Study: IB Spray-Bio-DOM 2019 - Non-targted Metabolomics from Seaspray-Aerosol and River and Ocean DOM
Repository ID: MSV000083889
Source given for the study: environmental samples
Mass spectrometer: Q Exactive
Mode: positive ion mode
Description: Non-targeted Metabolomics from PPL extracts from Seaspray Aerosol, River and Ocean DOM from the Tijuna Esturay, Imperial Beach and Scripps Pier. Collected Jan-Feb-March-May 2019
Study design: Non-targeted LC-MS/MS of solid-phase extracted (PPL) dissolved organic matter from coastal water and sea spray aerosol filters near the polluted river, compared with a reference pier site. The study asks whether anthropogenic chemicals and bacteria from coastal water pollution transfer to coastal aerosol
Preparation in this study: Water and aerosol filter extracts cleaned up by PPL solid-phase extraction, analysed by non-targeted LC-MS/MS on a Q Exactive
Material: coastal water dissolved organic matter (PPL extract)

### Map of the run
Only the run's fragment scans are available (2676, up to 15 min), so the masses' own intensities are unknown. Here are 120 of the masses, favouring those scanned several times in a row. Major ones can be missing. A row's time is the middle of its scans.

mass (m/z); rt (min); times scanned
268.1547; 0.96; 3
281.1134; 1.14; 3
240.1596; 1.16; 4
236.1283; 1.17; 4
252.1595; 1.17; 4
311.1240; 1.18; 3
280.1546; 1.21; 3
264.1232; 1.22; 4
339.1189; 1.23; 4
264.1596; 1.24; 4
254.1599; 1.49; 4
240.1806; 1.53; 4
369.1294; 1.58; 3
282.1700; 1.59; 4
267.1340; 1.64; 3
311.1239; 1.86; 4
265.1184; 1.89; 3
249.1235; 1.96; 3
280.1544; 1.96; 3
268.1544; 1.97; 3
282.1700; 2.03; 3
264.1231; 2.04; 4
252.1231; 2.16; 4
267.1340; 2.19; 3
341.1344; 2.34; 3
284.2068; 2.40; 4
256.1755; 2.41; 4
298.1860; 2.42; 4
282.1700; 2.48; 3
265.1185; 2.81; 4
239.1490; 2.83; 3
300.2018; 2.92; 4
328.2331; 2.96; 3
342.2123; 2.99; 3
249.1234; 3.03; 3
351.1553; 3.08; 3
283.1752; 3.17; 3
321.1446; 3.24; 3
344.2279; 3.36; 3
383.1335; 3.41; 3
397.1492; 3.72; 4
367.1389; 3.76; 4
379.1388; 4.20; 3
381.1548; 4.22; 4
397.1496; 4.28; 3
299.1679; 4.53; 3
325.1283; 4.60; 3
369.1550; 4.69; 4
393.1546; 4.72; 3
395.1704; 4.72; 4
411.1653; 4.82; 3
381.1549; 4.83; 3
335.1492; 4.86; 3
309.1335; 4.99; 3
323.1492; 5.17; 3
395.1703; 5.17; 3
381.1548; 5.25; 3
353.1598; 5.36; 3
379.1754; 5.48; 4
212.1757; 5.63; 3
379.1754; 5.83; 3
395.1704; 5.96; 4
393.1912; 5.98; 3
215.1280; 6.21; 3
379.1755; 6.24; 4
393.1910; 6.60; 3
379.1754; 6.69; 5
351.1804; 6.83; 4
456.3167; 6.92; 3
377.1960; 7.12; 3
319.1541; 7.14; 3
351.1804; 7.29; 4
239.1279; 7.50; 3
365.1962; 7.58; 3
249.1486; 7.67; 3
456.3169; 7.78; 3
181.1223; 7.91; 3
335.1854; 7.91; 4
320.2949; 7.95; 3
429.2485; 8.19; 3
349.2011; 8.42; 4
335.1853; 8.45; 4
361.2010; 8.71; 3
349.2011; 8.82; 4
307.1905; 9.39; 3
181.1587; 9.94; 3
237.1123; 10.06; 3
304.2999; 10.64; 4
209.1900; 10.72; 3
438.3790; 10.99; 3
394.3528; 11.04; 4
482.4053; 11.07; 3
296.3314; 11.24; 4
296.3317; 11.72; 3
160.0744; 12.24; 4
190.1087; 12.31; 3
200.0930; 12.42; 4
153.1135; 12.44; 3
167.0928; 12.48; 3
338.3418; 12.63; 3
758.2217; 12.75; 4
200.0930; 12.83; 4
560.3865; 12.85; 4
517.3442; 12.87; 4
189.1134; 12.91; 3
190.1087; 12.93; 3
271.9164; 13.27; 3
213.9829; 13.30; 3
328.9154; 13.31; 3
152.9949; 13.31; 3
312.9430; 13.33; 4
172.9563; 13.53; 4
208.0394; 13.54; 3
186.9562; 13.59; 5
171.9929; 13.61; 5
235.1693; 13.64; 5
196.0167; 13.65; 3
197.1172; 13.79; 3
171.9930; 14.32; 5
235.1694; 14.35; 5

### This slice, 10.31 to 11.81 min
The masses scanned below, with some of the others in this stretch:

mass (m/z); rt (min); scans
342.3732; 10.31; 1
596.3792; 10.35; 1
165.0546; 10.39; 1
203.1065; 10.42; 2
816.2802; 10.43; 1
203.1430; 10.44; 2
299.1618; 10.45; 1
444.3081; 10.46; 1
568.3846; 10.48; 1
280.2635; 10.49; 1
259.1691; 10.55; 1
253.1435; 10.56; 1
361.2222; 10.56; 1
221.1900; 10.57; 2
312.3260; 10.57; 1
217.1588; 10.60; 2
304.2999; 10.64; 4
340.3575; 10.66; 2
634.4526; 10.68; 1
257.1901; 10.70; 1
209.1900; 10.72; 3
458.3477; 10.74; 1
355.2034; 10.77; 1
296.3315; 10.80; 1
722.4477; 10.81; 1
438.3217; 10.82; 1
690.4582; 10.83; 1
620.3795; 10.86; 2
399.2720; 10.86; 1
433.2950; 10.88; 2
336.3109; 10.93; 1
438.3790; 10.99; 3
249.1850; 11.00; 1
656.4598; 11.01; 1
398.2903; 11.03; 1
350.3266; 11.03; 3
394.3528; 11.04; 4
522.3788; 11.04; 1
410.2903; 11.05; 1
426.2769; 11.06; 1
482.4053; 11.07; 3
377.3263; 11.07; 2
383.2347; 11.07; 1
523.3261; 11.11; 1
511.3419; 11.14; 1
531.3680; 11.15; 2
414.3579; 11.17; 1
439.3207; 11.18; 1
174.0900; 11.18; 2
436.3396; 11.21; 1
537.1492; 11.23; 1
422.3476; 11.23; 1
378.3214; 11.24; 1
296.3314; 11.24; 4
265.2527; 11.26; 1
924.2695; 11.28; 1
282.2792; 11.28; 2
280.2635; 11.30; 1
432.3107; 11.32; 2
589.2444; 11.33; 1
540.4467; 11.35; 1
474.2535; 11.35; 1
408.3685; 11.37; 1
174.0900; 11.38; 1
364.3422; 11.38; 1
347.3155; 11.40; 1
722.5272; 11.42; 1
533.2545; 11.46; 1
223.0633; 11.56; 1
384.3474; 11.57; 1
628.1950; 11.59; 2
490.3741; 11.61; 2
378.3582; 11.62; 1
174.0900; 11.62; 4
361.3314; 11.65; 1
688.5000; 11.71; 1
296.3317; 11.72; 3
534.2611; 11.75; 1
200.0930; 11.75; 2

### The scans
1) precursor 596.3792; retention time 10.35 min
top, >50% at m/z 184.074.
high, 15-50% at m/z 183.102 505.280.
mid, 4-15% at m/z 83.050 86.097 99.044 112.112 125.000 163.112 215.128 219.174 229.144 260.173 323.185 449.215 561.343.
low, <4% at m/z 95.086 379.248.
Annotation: Losses from the precursor: H2O + NH3 to 561.343. Ranked ion formulas (unconfirmed): C32H54NO9+, score 0.67. Under C32H54NO9+: fragment formulas: 561.343 C32H49O8+, 323.185 C18H27O5+, 229.144 C12H21O4+, 219.174 C15H23O+, 215.128 C11H19O4+, 183.102 C10H15O3+, 163.112 C11H15O+, 99.044 C5H7O2+, 83.050 C5H7O+.

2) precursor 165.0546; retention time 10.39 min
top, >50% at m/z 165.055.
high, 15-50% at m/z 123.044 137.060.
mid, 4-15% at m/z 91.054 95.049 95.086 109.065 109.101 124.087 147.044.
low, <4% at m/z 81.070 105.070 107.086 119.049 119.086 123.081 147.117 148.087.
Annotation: The ion is C9H9O3+.
Peaks:
165.055 precursor
147.044 C9H7O2+ (loss of H2O)
137.060 C8H9O2+ (loss of CO)
123.044 C7H7O2+ (loss of C2H2O)
119.049 C8H7O+ (loss of CH2O2)
109.065 C7H9O+ (loss of C2O2)
95.049 C6H7O+ (loss of C3H2O2)
91.054 C7H7+ (loss of C2H2O3)
81.070 C6H9+ (loss of C3O3)

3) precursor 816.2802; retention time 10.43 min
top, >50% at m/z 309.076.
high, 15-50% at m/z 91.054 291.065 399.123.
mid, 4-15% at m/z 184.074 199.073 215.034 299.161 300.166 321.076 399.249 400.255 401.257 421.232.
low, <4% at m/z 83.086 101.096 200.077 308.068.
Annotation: Tentative composition C50H42NO10+.
Peaks:
399.123 C25H19O5+
321.076 C19H13O5+
309.076 C18H13O5+
291.065 C18H11O4+
215.034 C12H7O4+
91.054 C7H7+
Structure candidates for C50H38O10 [M+NH4]+, most likely first:
O=C(Cc1ccccc1)Oc1c(OC(=O)Cc2ccccc2)c(-c2ccc(O)cc2)c(OC(=O)Cc2ccccc2)c(OC(=O)Cc2ccccc2)c1-c1ccc(O)cc1, p=45%
something else, p=55%

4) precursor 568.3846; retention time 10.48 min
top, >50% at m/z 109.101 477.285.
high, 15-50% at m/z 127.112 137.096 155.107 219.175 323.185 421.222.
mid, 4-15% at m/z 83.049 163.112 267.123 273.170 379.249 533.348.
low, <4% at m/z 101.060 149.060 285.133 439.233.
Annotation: C31H54NO8+; most likely C31H50O8 as [M+NH4]+. No structure assigned.
Peaks:
533.348 C31H49O7+ (loss of H2O + NH3)
379.249 C22H35O5+
323.185 C18H27O5+
273.170 C14H25O5+
267.123 C14H19O5+
219.175 C15H23O+
163.112 C11H15O+
155.107 C9H15O2+
137.096 C9H13O+
127.112 C8H15O+
109.101 C8H13+
83.049 C5H7O+

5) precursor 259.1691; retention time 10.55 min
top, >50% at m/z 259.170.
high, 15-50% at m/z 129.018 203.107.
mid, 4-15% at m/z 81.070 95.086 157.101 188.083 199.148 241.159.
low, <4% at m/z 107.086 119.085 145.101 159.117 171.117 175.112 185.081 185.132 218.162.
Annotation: The ion is C17H23O2+.
Peaks:
259.170 precursor
241.159 C17H21O+ (loss of H2O)
203.107 C13H15O2+ (loss of C4H8)
199.148 C15H19+ (loss of C2H4O2)
188.083 C12H12O2+•
185.132 C14H17+ (loss of C3H6O2)
175.112 C12H15O+ (loss of C5H8O)
171.117 C13H15+ (loss of C4H8O2)
159.117 C12H15+
157.101 C12H13+
145.101 C11H13+
119.085 C9H11+
107.086 C8H11+
95.086 C7H11+
81.070 C6H9+

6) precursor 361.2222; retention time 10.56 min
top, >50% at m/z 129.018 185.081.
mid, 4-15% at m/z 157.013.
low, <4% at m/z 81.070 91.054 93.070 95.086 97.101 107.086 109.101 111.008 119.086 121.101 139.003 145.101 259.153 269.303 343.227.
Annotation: [M+H]+ of C18H32O7: Tributyl citrate, CCCCOC(=O)CC(O)(CC(=O)OCCCC)C(=O)OCCCC, or an isomer much like it. Class: Carboxylic acids and derivatives.
Peaks:
185.081 C9H13O4+
157.013 C6H5O5+
129.018 C5H5O4+
Structure candidates for C18H32O7 [M+H]+, most likely first:
Tributyl citrate, CCCCOC(=O)CC(O)(CC(=O)OCCCC)C(=O)OCCCC, p=29%
tris(2-methylpropyl) 2-hydroxypropane-1,2,3-tricarboxylate, CC(C)COC(=O)CC(O)(CC(=O)OCC(C)C)C(=O)OCC(C)C, p=4%
something else, p=67%

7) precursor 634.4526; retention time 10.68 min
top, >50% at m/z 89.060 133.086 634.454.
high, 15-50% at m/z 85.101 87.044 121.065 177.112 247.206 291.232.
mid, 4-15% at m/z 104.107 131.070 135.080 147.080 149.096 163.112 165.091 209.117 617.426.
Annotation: The ion is C33H64NO10+.
Peaks:
634.454 precursor
617.426 C33H61O10+ (loss of NH3)
291.232 C19H31O2+
247.206 C17H27O+
209.117 C12H17O3+
177.112 C8H17O4+
165.091 C10H13O2+
163.112 C11H15O+
149.096 C10H13O+
147.080 C10H11O+
135.080 C9H11O+
133.086 C6H13O3+
131.070 C6H11O3+
121.065 C8H9O+
89.060 C4H9O2+
87.044 C4H7O2+
85.101 C6H13+

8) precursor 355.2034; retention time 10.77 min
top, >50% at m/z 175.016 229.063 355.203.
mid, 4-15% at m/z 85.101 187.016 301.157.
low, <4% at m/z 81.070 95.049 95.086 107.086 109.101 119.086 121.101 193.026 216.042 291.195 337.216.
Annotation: C19H32O4P+; most likely C19H31O4P as [M+H]+. No structure assigned. Class: Organic phosphoric acids and derivatives.
Peaks:
355.203 precursor
301.157 C15H26O4P+ (loss of C4H6)
229.063 C10H14O4P+
187.016 C7H8O4P+
175.016 C6H8O4P+
85.101 C6H13+

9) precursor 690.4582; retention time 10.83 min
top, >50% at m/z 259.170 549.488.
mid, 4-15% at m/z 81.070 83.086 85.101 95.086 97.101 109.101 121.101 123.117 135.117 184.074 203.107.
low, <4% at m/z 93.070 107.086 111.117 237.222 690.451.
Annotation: Small ions: 123.117 C9H15+, 121.101 C9H13+, 109.101 C8H13+, 97.101 C7H13+, 95.086 C7H11+, 85.101 C6H13+, 83.086 C6H11+, 81.070 C6H9+.

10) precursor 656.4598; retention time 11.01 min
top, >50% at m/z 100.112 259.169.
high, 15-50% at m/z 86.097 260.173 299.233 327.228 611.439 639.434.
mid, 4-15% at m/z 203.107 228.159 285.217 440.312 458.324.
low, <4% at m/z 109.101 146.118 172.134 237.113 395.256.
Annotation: C33H62N5O8+; most likely C33H58N4O8 as [M+NH4]+. No structure assigned. Class: Peptidomimetics.
Peaks:
639.434 C33H59N4O8+ (loss of NH3)
611.439 C32H59N4O7+ (loss of CH3NO)
458.324 C23H44N3O6+
440.312 C23H42N3O5+
327.228 C17H31N2O4+
299.233 C16H31N2O3+
285.217 C15H29N2O3+
259.169 C17H23O2+
228.159 C12H22NO3+
203.107 C13H15O2+
100.112 C6H14N+
86.097 C5H12N+
Structure candidates for C33H58N4O8 [M+NH4]+, most likely first:
CC(C)CC1NC(=O)C(C(C)C)NC(=O)CC(C)COC(=O)C(CC(C)C)N(C)C(=O)C(C(C)C)NC(=O)C(C(C)C)OC1=O, p=10%
Sporidesmolide-I, CC(C)CC1N=C(O)C(C(C)C)N=C(O)C(C(C)C)OC(=O)C(CC(C)C)N(C)C(=O)C(C(C)C)N=C(O)C(C(C)C)OC1=O, p=6%
something else, p=84%

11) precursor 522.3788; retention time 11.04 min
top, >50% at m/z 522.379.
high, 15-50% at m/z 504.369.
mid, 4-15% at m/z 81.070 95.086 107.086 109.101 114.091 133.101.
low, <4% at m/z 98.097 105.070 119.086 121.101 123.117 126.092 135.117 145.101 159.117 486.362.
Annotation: C30H52NO6+; most likely C30H51NO6 as [M+H]+. No structure assigned.
Peaks:
522.379 precursor
504.369 C30H50NO5+ (loss of H2O)
159.117 C12H15+
145.101 C11H13+
135.117 C10H15+
133.101 C10H13+
126.092 C7H12NO+
123.117 C9H15+
121.101 C9H13+
119.086 C9H11+
114.091 C6H12NO+
109.101 C8H13+
107.086 C8H11+
105.070 C8H9+
98.097 C6H12N+
95.086 C7H11+
81.070 C6H9+

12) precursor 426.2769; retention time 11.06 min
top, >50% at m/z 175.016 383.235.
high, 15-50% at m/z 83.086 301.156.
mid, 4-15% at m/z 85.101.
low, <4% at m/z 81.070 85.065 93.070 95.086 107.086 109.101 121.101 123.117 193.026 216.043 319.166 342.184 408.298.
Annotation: Small ions: 85.101 C6H13+, 83.086 C6H11+. Ranked ion formulas (unconfirmed): C23H41NO4P+, score 0.26.

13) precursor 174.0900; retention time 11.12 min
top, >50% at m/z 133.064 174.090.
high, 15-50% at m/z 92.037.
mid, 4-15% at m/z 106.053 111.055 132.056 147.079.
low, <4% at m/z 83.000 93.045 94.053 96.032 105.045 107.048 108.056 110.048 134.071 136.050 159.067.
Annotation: Small ions: 132.056 C7H6N3+.

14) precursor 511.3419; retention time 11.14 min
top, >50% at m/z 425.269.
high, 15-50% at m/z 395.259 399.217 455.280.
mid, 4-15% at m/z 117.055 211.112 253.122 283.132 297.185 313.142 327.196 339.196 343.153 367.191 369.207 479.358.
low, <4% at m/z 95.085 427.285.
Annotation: The ion is C32H47O5+.
Peaks:
455.280 C28H39O5+ (loss of C4H8)
425.269 C27H37O4+ (loss of C5H10O)
399.217 C24H31O5+
395.259 C26H35O3+
369.207 C23H29O4+
367.191 C23H27O4+
343.153 C20H23O5+
339.196 C22H27O3+
327.196 C21H27O3+
297.185 C20H25O2+
283.132 C18H19O3+
253.122 C17H17O2+
211.112 C15H15O+
117.055 C5H9O3+

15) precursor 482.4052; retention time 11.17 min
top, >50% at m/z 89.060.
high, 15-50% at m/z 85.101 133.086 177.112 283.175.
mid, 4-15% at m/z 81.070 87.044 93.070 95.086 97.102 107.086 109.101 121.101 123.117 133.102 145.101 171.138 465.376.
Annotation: C25H56NO7+; most likely C25H52O7 as [M+NH4]+. No structure assigned. Class: Organooxygen compounds. This scan alone may not settle the call.
Peaks:
283.175 C12H27O7+
171.138 C10H19O2+
145.101 C11H13+
133.102 C10H13+
123.117 C9H15+
121.101 C9H13+
109.101 C8H13+
107.086 C8H11+
97.102 C7H13+
95.086 C7H11+
93.070 C7H9+
87.044 C4H7O2+
85.101 C6H13+
81.070 C6H9+

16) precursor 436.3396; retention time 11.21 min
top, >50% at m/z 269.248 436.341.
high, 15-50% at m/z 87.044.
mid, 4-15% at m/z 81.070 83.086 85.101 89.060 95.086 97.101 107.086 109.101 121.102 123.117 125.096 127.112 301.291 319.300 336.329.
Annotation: C24H47NNaO4+; most likely C24H47NO4 as [M+Na]+. No structure assigned. Class: Carboxylic acids and derivatives. This ion alone may not settle the call.
Peaks:
436.341 precursor
319.300 C22H39O+
269.248 C17H33O2+
127.112 C8H15O+
125.096 C8H13O+
123.117 C9H15+
121.102 C9H13+
109.101 C8H13+
107.086 C8H11+
97.101 C7H13+
95.086 C7H11+
87.044 C4H7O2+
85.101 C6H13+
83.086 C6H11+
81.070 C6H9+

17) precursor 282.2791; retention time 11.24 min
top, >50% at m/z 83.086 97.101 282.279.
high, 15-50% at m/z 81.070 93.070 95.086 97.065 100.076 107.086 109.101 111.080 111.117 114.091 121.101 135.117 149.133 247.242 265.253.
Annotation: A weak lead: FA 18:1 amide, C18H35NO, [M+H]+.
Peaks:
282.279 precursor
265.253 C18H33O+ (loss of NH3)
247.242 C18H31+ (loss of H2O + NH3)
149.133 C11H17+
135.117 C10H15+
121.101 C9H13+
114.091 C6H12NO+
111.117 C8H15+
111.080 C7H11O+
109.101 C8H13+
107.086 C8H11+
100.076 C5H10NO+
97.101 C7H13+
97.065 C6H9O+
95.086 C7H11+
93.070 C7H9+
83.086 C6H11+
81.070 C6H9+

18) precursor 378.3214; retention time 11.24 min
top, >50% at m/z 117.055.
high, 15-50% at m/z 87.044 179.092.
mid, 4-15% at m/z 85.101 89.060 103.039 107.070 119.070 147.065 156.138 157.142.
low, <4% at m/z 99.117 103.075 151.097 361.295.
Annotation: The ion is C20H44NO5+.
Peaks:
179.092 C7H15O5+
156.138 C9H18NO+
147.065 C6H11O4+
119.070 C5H11O3+
117.055 C5H9O3+
107.070 C4H11O3+
103.039 C4H7O3+
87.044 C4H7O2+
85.101 C6H13+

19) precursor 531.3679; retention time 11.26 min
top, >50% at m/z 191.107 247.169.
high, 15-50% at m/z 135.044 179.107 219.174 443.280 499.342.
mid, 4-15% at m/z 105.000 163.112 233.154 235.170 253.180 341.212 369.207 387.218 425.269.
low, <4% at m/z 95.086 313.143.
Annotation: C32H51O6+; most likely C32H50O6 as [M+H]+. No structure assigned.
Peaks:
499.342 C31H47O5+ (loss of CH4O)
443.280 C27H39O5+ (loss of C5H12O)
341.212 C22H29O3+
253.180 C15H25O3+
247.169 C16H23O2+
235.170 C15H23O2+
233.154 C15H21O2+
219.174 C15H23O+
191.107 C12H15O2+
179.107 C11H15O2+
163.112 C11H15O+
135.044 C8H7O2+

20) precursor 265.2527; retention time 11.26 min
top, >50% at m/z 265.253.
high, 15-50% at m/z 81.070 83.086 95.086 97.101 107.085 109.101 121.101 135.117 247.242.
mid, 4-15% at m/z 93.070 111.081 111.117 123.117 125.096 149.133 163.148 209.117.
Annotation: Elutes with scan 17, and the two masses fit one molecule, C18H35NO, as [M+H]+ there and [M+H-NH3]+ here. The ion is then C18H33O+.
Peaks:
265.253 precursor
247.242 C18H31+ (loss of H2O)
163.148 C12H19+
149.133 C11H17+
135.117 C10H15+
125.096 C8H13O+
123.117 C9H15+
121.101 C9H13+
111.117 C8H15+
111.081 C7H11O+
109.101 C8H13+
107.085 C8H11+
97.101 C7H13+
95.086 C7H11+
93.070 C7H9+
83.086 C6H11+
81.070 C6H9+

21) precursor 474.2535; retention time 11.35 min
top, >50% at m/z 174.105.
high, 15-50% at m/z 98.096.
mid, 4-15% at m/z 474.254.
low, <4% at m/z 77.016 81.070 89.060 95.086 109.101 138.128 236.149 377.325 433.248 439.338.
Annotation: Small ions: 98.096 C6H12N+. Ranked ion formulas (unconfirmed): C23H42NO5P2+, score 0.23.

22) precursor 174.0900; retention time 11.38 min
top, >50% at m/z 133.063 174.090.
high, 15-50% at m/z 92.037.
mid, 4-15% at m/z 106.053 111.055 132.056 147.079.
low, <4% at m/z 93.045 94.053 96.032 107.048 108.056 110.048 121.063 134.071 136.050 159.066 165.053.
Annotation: Small ions: 134.071 C7H8N3+, 132.056 C7H6N3+.

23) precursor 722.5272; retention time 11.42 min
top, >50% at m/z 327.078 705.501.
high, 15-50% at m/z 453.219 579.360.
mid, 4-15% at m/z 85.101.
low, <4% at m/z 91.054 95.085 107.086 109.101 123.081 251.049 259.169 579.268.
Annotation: Tentative composition C45H73NO4P+.
Peaks:
705.501 C45H70O4P+ (loss of NH3)
579.360 C36H52O4P+
453.219 C27H34O4P+
327.078 C18H16O4P+
85.101 C6H13+
Structure candidates for C45H69O4P [M+NH4]+, most likely first:
tris(4-nonylphenyl) phosphate, CCCCCCCCCc1ccc(OP(=O)(Oc2ccc(CCCCCCCCC)cc2)Oc2ccc(CCCCCCCCC)cc2)cc1, p=20%
tris(2-nonylphenyl) phosphate, CCCCCCCCCc1ccccc1OP(=O)(Oc1ccccc1CCCCCCCCC)Oc1ccccc1CCCCCCCCC, p=5%
(3-nonylphenyl) bis(4-nonylphenyl) phosphate, CCCCCCCCCc1ccc(OP(=O)(Oc2ccc(CCCCCCCCC)cc2)Oc2cccc(CCCCCCCCC)c2)cc1, p=3%
CC(C)CCCCCCc1ccc(OP(=O)(Oc2ccc(CCCCCCC(C)C)cc2)Oc2ccc(CCCCCCC(C)C)cc2)cc1 (in silico), p=3%
something else, p=69%

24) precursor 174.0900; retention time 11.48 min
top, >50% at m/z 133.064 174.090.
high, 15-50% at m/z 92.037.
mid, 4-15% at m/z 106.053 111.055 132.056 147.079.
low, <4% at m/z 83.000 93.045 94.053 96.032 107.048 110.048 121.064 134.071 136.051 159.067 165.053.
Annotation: Small ions: 134.071 C7H8N3+, 132.056 C7H6N3+.

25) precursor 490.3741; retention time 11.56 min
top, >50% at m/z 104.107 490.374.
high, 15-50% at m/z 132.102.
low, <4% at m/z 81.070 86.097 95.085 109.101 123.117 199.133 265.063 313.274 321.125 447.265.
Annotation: Likely LDGCC 16:0, CCCCCCCCCCCCCCCC(=O)OCC(O)COC(OCC[N+](C)(C)C)C(=O)[O-] or a close isomer (C26H51NO7, [M+H]+).
Peaks:
490.374 precursor
132.102 C6H14NO2+
104.107 C5H14NO+

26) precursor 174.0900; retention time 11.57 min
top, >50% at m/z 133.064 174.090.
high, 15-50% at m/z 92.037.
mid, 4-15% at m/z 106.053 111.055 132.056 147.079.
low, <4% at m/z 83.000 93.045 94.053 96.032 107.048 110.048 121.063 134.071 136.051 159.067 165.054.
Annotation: Small ions: 134.071 C7H8N3+, 132.056 C7H6N3+.

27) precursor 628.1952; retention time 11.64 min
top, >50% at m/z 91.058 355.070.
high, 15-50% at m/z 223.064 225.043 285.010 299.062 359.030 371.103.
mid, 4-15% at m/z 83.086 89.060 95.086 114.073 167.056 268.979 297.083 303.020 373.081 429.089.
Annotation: Reads as siloxane background ion.

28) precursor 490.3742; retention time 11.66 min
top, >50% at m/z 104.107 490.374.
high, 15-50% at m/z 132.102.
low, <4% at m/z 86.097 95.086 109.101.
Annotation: Likely LDGCC 16:0, CCCCCCCCCCCCCCCC(=O)OCC(O)COC(OCC[N+](C)(C)C)C(=O)[O-] or a close isomer (C26H51NO7, [M+H]+).
Peaks:
490.374 precursor
132.102 C6H14NO2+
104.107 C5H14NO+
86.097 C5H12N+

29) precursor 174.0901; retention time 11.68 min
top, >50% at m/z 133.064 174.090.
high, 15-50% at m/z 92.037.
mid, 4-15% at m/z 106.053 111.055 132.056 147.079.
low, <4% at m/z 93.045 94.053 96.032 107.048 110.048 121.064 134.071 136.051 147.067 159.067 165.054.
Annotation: Small ions: 132.056 C7H6N3+.

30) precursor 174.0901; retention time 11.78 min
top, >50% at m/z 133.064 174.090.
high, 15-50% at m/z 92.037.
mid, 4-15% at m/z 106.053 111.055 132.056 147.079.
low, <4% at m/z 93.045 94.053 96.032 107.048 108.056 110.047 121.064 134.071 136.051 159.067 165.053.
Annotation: Small ions: 134.071 C7H8N3+, 132.056 C7H6N3+.

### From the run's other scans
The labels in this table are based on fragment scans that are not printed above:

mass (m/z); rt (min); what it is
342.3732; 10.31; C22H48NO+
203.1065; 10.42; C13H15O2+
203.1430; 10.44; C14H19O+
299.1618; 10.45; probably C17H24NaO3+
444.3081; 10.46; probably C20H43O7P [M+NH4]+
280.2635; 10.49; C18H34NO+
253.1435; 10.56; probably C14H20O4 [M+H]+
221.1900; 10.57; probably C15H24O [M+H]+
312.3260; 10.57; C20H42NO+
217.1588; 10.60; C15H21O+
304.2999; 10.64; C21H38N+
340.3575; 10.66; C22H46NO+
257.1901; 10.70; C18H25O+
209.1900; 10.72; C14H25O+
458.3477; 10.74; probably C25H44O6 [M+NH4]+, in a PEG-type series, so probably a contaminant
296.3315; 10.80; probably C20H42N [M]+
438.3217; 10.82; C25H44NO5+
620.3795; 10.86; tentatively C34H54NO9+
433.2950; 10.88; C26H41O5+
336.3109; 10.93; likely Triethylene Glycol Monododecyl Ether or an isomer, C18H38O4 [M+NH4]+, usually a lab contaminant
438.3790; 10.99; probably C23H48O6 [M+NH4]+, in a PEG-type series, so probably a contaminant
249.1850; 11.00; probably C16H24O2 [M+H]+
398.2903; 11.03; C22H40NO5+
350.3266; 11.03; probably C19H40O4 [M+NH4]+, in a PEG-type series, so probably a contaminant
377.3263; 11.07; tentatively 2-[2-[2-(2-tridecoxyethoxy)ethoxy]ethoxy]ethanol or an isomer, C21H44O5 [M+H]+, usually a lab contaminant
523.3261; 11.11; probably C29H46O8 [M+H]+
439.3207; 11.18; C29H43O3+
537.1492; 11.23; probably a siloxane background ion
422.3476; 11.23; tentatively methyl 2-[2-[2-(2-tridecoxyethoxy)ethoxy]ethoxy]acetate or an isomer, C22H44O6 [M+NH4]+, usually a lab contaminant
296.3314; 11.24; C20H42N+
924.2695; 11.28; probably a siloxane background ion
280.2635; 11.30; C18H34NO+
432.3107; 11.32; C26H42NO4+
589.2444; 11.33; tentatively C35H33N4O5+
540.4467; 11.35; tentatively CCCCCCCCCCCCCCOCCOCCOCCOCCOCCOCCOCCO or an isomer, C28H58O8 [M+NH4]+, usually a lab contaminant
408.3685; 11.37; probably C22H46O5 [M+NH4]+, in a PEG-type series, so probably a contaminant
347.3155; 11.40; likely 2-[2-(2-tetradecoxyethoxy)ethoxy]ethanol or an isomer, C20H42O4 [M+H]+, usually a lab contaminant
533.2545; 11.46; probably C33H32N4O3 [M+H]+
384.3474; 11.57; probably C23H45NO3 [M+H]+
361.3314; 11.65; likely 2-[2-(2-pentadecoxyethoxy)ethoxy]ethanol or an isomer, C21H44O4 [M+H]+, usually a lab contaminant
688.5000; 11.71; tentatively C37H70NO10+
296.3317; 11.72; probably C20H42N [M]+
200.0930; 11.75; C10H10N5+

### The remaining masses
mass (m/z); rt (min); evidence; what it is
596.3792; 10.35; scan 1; no label
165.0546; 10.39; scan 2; C9H9O3+
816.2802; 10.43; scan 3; tentatively C50H42NO10+
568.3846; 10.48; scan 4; probably C31H50O8 [M+NH4]+
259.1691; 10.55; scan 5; C17H23O2+
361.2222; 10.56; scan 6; Tributyl citrate or an isomer, C18H32O7 [M+H]+, usually a lab contaminant
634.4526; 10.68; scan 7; C33H64NO10+, in a PEG-type series, so probably a contaminant
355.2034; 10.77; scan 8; probably C19H31O4P [M+H]+
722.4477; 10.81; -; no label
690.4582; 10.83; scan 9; no label
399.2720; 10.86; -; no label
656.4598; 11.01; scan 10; probably C33H58N4O8 [M+NH4]+
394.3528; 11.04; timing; probably [M+NH4]+ of the molecule that gives 377.3263 (C21H44O5), usually a lab contaminant
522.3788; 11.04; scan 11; probably C30H51NO6 [M+H]+
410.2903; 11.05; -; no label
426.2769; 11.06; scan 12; no label
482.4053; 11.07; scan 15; probably C25H52O7 [M+NH4]+, in a PEG-type series, so probably a contaminant
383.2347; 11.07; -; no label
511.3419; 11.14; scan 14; C32H47O5+
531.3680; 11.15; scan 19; probably C32H50O6 [M+H]+
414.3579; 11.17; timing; probably [M+H]+ of the molecule that gives 436.3396 (C24H47NO4)
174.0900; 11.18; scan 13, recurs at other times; no label (perhaps background, or a peak's tail)
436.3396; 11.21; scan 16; probably C24H47NO4 [M+Na]+
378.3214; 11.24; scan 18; C20H44NO5+
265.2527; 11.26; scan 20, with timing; probably [M+H-NH3]+ of the molecule that gives 282.2792 (tentatively FA 18:1 amide), usually a lab contaminant
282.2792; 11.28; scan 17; tentatively FA 18:1 amide, C18H35NO [M+H]+, usually a lab contaminant
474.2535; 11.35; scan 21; no label
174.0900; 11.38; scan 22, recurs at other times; no label (perhaps background, or a peak's tail)
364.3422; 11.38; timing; probably [M+NH4]+ of the molecule that gives 347.3155 (likely 2-[2-(2-tetradecoxyethoxy)ethoxy]ethanol or an isomer), usually a lab contaminant
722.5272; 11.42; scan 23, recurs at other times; tentatively C45H73NO4P+ (perhaps background, or a peak's tail)
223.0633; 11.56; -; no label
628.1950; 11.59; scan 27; probably a siloxane background ion
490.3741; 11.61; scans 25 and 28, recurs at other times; likely LDGCC 16:0 or an isomer, C26H51NO7 [M+H]+ (perhaps background, or a peak's tail)
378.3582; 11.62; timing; probably [M+NH4]+ of the molecule that gives 361.3314 (likely 2-[2-(2-pentadecoxyethoxy)ethoxy]ethanol or an isomer), usually a lab contaminant
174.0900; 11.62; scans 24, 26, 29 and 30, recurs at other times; no label (perhaps background, or a peak's tail)
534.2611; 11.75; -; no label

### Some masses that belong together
- At 11.07 min, 2 masses probably come from one molecule, tentatively 2-[2-[2-(2-tridecoxyethoxy)ethoxy]ethoxy]ethanol or an isomer (C21H44O5), usually a lab contaminant: 377.3263 [M+H]+ and 394.3528 [M+NH4]+.
- At 11.21 min, 2 masses probably come from one molecule, C24H47NO4: 436.3396 [M+Na]+ and 414.3579 [M+H]+.
- At 11.28 min, 2 masses probably come from one molecule, tentatively FA 18:1 amide (C18H35NO), usually a lab contaminant: 282.2792 [M+H]+ and 265.2527 [M+H-NH3]+.
- At 11.40 min, 2 masses probably come from one molecule, likely 2-[2-(2-tetradecoxyethoxy)ethoxy]ethanol or an isomer (C20H42O4), usually a lab contaminant: 347.3155 [M+H]+ and 364.3422 [M+NH4]+.
- At 11.65 min, 2 masses probably come from one molecule, likely 2-[2-(2-pentadecoxyethoxy)ethoxy]ethanol or an isomer (C21H44O4), usually a lab contaminant: 361.3314 [M+H]+ and 378.3582 [M+NH4]+.